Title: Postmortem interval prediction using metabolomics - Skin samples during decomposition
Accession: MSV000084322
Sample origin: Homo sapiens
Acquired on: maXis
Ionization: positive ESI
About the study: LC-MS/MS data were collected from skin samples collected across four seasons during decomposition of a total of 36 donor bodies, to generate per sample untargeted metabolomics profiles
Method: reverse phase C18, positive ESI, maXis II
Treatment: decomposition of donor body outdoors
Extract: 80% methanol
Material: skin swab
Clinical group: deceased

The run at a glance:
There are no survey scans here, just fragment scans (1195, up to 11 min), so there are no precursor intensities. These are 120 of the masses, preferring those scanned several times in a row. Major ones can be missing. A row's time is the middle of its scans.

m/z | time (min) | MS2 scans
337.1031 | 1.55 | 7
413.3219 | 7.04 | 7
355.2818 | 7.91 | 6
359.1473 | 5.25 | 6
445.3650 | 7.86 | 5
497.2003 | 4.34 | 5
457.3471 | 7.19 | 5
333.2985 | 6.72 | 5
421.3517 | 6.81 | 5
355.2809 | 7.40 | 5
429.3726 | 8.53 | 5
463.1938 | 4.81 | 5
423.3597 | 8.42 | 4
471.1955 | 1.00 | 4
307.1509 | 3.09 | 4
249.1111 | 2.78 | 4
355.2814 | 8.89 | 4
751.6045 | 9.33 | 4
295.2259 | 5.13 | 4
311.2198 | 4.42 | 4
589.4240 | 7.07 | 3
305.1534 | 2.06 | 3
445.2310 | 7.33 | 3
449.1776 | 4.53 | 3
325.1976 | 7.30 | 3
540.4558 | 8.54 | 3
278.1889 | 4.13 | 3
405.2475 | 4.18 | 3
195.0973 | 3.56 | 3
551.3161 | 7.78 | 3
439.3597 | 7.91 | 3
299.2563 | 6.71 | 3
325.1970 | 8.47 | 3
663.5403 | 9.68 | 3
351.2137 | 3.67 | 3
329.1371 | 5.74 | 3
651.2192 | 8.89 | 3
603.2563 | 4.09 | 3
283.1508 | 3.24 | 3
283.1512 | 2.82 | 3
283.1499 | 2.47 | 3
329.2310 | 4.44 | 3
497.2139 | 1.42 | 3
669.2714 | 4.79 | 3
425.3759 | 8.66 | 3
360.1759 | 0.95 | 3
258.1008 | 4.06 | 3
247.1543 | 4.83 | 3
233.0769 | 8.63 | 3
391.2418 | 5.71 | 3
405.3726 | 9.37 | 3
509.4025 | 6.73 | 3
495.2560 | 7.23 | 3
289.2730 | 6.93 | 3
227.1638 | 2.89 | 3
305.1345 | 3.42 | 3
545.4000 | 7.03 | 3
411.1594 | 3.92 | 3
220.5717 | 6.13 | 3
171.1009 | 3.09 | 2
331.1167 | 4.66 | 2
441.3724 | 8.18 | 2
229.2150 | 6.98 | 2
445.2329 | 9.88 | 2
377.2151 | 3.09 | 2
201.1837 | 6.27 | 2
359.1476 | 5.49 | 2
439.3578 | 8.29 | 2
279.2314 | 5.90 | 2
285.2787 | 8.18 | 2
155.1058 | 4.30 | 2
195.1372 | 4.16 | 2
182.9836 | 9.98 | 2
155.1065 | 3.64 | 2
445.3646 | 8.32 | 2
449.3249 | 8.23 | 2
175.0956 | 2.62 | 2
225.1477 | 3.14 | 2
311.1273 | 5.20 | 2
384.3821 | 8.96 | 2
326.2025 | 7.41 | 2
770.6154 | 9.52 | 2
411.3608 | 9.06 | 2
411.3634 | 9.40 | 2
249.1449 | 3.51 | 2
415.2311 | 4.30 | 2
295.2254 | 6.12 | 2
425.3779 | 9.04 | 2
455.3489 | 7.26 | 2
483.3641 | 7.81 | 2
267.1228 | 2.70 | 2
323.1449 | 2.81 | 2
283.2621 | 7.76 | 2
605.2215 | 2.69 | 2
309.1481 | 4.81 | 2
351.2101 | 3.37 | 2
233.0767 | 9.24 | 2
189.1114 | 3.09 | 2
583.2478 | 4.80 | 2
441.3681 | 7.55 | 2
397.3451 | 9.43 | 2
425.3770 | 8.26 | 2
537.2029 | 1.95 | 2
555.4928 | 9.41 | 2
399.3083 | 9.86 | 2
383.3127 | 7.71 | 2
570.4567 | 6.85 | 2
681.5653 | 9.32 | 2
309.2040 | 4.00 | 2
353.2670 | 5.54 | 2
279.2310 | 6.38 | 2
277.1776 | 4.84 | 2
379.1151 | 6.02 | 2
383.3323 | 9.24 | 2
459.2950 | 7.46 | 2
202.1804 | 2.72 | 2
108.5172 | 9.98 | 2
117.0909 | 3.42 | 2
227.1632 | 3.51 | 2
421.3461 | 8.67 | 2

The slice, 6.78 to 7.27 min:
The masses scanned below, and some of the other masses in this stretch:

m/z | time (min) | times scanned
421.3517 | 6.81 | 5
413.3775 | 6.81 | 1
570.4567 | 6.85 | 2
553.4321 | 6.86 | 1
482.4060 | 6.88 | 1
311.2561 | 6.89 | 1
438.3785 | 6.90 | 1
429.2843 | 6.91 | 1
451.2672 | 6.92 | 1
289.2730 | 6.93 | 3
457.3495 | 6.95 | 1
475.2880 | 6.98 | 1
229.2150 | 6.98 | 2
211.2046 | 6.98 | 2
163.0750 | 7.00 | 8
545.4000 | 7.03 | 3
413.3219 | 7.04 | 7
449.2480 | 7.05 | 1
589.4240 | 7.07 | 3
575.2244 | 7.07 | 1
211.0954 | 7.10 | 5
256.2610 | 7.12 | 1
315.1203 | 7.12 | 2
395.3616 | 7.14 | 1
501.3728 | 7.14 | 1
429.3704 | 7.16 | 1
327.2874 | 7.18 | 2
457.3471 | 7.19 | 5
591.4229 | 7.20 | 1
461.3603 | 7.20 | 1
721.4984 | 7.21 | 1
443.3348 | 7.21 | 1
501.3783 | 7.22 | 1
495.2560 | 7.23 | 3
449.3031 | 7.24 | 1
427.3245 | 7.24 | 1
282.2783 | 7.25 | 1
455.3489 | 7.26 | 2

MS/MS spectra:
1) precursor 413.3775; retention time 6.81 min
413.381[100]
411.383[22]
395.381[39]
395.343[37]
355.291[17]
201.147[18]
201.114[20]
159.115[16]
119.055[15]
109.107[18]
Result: Composition C29H49O+; not identified further. A better scan would help confirm this.

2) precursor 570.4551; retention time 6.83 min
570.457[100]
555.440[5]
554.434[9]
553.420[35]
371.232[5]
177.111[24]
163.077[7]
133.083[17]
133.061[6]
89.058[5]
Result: Ion formula probably C29H64NO9+. This ion alone may not settle the call.

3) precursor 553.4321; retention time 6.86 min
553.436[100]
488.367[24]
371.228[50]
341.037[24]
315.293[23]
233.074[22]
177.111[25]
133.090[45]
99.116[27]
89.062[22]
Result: Ion formula probably C29H61O9+. A better scan would help confirm this. Some main peaks are unassigned, so the spectrum may be mixed.

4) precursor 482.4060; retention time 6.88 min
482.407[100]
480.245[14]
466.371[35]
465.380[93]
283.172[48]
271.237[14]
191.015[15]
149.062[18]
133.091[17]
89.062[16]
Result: Composition C25H56NO7+; not identified further. A better scan would help confirm this.

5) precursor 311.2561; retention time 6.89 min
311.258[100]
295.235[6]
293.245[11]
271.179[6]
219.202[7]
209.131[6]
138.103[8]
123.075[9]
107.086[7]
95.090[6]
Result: Ion formula probably C19H35O3+. A better scan would help confirm this.

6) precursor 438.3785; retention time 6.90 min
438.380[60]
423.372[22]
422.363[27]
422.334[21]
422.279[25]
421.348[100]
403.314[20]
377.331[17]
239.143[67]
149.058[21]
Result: Ion formula probably C23H52NO6+. A better scan would help confirm this.

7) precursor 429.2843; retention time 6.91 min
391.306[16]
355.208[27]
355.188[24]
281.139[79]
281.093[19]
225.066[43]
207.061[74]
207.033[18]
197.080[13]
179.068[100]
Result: Ion formula probably C23H41O7+. A better scan would help confirm this. Some main peaks are unassigned, so the spectrum may be mixed.

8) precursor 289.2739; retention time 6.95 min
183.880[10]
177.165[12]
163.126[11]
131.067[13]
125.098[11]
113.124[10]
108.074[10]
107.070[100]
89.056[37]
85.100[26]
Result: C17H37O3+; most likely C17H36O3 as [M+H]+. No structure assigned. A better scan would help confirm this. (p = 0.89).
Structure candidates for C17H36O3 [M+H]+, most likely first:
  2-(2-tridecoxyethoxy)ethanol, CCCCCCCCCCCCCOCCOCCO 10%
  something else 90%
Peak formulas, by exact mass:
  107.070 C4H11O3+
  85.100 C6H13+

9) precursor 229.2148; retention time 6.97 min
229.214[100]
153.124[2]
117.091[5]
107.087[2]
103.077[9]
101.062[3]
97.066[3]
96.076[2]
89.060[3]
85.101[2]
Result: C14H29O2+; most likely C14H28O2 as [M+H]+. No structure assigned.

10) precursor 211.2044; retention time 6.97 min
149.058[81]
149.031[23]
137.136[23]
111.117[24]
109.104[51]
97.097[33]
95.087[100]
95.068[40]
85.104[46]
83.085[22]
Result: Composition C14H27O+; not identified further. A better scan would help confirm this. Some main peaks are unassigned, so the spectrum may be mixed.

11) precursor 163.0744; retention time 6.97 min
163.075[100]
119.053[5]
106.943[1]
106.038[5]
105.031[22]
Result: Composition C10H11O2+; not identified further. A better scan would help confirm this.

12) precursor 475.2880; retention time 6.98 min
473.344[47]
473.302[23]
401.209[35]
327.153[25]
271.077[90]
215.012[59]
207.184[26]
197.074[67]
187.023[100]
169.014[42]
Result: Composition C24H43O9+; not identified further. A better scan would help confirm this. Some main peaks are unassigned, so the spectrum may be mixed.

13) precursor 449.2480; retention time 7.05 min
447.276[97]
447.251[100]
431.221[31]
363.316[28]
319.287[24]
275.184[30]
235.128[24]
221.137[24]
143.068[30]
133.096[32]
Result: Low-mass fragments fit 133.096 C5H13N2O2+.

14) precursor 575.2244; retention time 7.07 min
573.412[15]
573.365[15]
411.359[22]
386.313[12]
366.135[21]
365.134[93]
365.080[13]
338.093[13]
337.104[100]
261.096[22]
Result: C31H36NaO9+; most likely C31H36O9 as [M+Na]+. No structure assigned. A better scan would help confirm this. (p = 0.72).
Peak formulas, by exact mass:
  365.134 C20H22NaO5+

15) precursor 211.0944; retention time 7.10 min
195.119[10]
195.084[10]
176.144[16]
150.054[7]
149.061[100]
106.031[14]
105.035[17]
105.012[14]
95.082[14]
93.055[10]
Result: [M+H]+ of C11H14O4; best candidate, uncertain: 2-(2-Hydroxyethoxy)ethyl benzoate, O=C(OCCOCCO)c1ccccc1. (p = 0.60).
Structure candidates for C11H14O4 [M+H]+, most likely first:
  2-(2-Hydroxyethoxy)ethyl benzoate, O=C(OCCOCCO)c1ccccc1 60%
  something else 40%
Peak formulas, by exact mass:
  149.061 C9H9O2+
  105.035 C7H5O+
  93.055 C3H9O3+

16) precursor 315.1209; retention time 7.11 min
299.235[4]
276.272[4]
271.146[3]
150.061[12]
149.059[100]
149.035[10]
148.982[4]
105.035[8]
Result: [M+H]+ of C18H18O5; best candidate, uncertain: Diethylene glycol dibenzoate, O=C(OCCOCCOC(=O)c1ccccc1)c1ccccc1. A better scan would help confirm this. (p = 0.62).
Structure candidates for C18H18O5 [M+H]+, most likely first:
  Diethylene glycol dibenzoate, O=C(OCCOCCOC(=O)c1ccccc1)c1ccccc1 62%
  something else 38%
Peak formulas, by exact mass:
  149.059 C9H9O2+
  105.035 C7H5O+

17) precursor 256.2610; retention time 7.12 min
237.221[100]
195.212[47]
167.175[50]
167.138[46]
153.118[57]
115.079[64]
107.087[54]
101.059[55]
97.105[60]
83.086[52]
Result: Ion formula probably C16H34NO+. A better scan would help confirm this. Some main peaks are unassigned, so the spectrum may be mixed.

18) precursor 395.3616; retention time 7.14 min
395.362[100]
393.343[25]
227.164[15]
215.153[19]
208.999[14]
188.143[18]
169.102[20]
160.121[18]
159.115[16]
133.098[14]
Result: Tentative formulas, best first: C24H47N2O2+ 0.36.

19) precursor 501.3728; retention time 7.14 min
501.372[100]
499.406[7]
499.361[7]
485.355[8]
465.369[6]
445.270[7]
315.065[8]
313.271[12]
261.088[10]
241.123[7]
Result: Ion formula probably C26H54NaO7+. This ion alone may not settle the call.

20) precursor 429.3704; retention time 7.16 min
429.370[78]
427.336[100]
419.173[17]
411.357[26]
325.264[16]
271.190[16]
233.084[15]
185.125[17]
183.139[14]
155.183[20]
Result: Ion formula probably C29H49O2+. A better scan would help confirm this. Some main peaks are unassigned, so the spectrum may be mixed.

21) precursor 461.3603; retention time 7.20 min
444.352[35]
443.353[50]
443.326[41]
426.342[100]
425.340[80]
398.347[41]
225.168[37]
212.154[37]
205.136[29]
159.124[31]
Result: Ion formula probably C29H49O4+. Some main peaks are unassigned, so the spectrum may be mixed.

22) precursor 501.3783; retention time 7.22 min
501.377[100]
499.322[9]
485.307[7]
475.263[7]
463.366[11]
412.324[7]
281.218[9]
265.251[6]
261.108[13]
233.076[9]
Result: No confident match or formula.

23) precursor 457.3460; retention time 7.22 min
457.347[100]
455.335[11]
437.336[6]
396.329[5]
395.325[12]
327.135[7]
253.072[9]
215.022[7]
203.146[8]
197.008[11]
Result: Unknown.

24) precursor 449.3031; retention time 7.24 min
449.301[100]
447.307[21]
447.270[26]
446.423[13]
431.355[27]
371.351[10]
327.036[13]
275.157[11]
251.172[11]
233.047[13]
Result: Ion formula probably C28H42NaO3+. This ion alone may not settle the call. Some main peaks are unassigned, so the spectrum may be mixed.

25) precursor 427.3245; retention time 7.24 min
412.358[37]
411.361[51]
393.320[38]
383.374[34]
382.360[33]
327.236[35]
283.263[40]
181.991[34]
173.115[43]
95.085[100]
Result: Ion formula probably C28H43O3+. A better scan would help confirm this. Some main peaks are unassigned, so the spectrum may be mixed.

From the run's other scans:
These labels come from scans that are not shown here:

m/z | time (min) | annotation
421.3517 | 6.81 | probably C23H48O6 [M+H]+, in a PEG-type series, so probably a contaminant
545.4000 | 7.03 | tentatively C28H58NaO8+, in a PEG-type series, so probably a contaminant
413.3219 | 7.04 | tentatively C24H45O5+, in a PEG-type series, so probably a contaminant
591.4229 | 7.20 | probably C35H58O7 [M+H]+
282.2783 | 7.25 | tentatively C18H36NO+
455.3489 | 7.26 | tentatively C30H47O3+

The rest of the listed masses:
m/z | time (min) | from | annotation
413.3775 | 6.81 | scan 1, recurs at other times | probably C29H49O+ (perhaps background, or a peak's tail)
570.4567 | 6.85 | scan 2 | tentatively C29H64NO9+
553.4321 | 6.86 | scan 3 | tentatively C29H61O9+ (the spectrum may be mixed), in a PEG-type series, so probably a contaminant
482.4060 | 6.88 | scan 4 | probably C25H56NO7+
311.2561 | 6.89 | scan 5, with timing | tentatively C19H35O3+, though it may just be [M+Na]+ of the molecule that gives 289.2730 (C17H36O3)
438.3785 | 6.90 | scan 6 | tentatively C23H52NO6+
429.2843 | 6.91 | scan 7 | tentatively C23H41O7+ (the spectrum may be mixed)
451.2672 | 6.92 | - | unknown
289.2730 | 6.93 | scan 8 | probably C17H36O3 [M+H]+, in a PEG-type series, so probably a contaminant
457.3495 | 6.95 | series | likely an ethoxylated polymer, one of a series 44.026 Da apart in neutral mass
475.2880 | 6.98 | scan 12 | probably C24H43O9+ (the spectrum may be mixed)
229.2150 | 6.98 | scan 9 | probably C14H28O2 [M+H]+
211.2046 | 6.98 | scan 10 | probably C14H27O+ (the spectrum may be mixed)
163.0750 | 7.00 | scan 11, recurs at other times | probably C10H11O2+ (perhaps background, or a peak's tail)
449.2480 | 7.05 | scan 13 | unknown
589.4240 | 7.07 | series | likely an ethoxylated polymer, one of a series 44.026 Da apart in neutral mass
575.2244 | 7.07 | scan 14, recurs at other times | probably C31H36O9 [M+Na]+ (perhaps background, or a peak's tail)
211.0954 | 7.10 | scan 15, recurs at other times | tentatively 2-(2-Hydroxyethoxy)ethyl benzoate, C11H14O4 [M+H]+, usually a lab contaminant (perhaps background, or a peak's tail)
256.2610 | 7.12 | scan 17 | tentatively C16H34NO+ (the spectrum may be mixed)
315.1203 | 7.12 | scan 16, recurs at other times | tentatively Diethylene glycol dibenzoate, C18H18O5 [M+H]+, usually a lab contaminant (perhaps background, or a peak's tail)
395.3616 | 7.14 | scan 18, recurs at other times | unknown (perhaps background, or a peak's tail)
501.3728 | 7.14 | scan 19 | tentatively C26H54NaO7+, in a PEG-type series, so probably a contaminant
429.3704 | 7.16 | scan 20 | tentatively C29H49O2+ (the spectrum may be mixed)
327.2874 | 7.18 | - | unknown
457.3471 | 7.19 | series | likely an ethoxylated polymer, one of a series 44.026 Da apart in neutral mass
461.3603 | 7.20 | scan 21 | tentatively C29H49O4+ (the spectrum may be mixed)
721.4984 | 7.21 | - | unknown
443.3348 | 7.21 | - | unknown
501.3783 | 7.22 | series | likely an ethoxylated polymer, one of a series 44.026 Da apart in neutral mass
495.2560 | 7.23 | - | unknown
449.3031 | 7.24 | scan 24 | tentatively C28H42NaO3+ (the spectrum may be mixed)
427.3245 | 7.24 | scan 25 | tentatively C28H43O3+ (the spectrum may be mixed)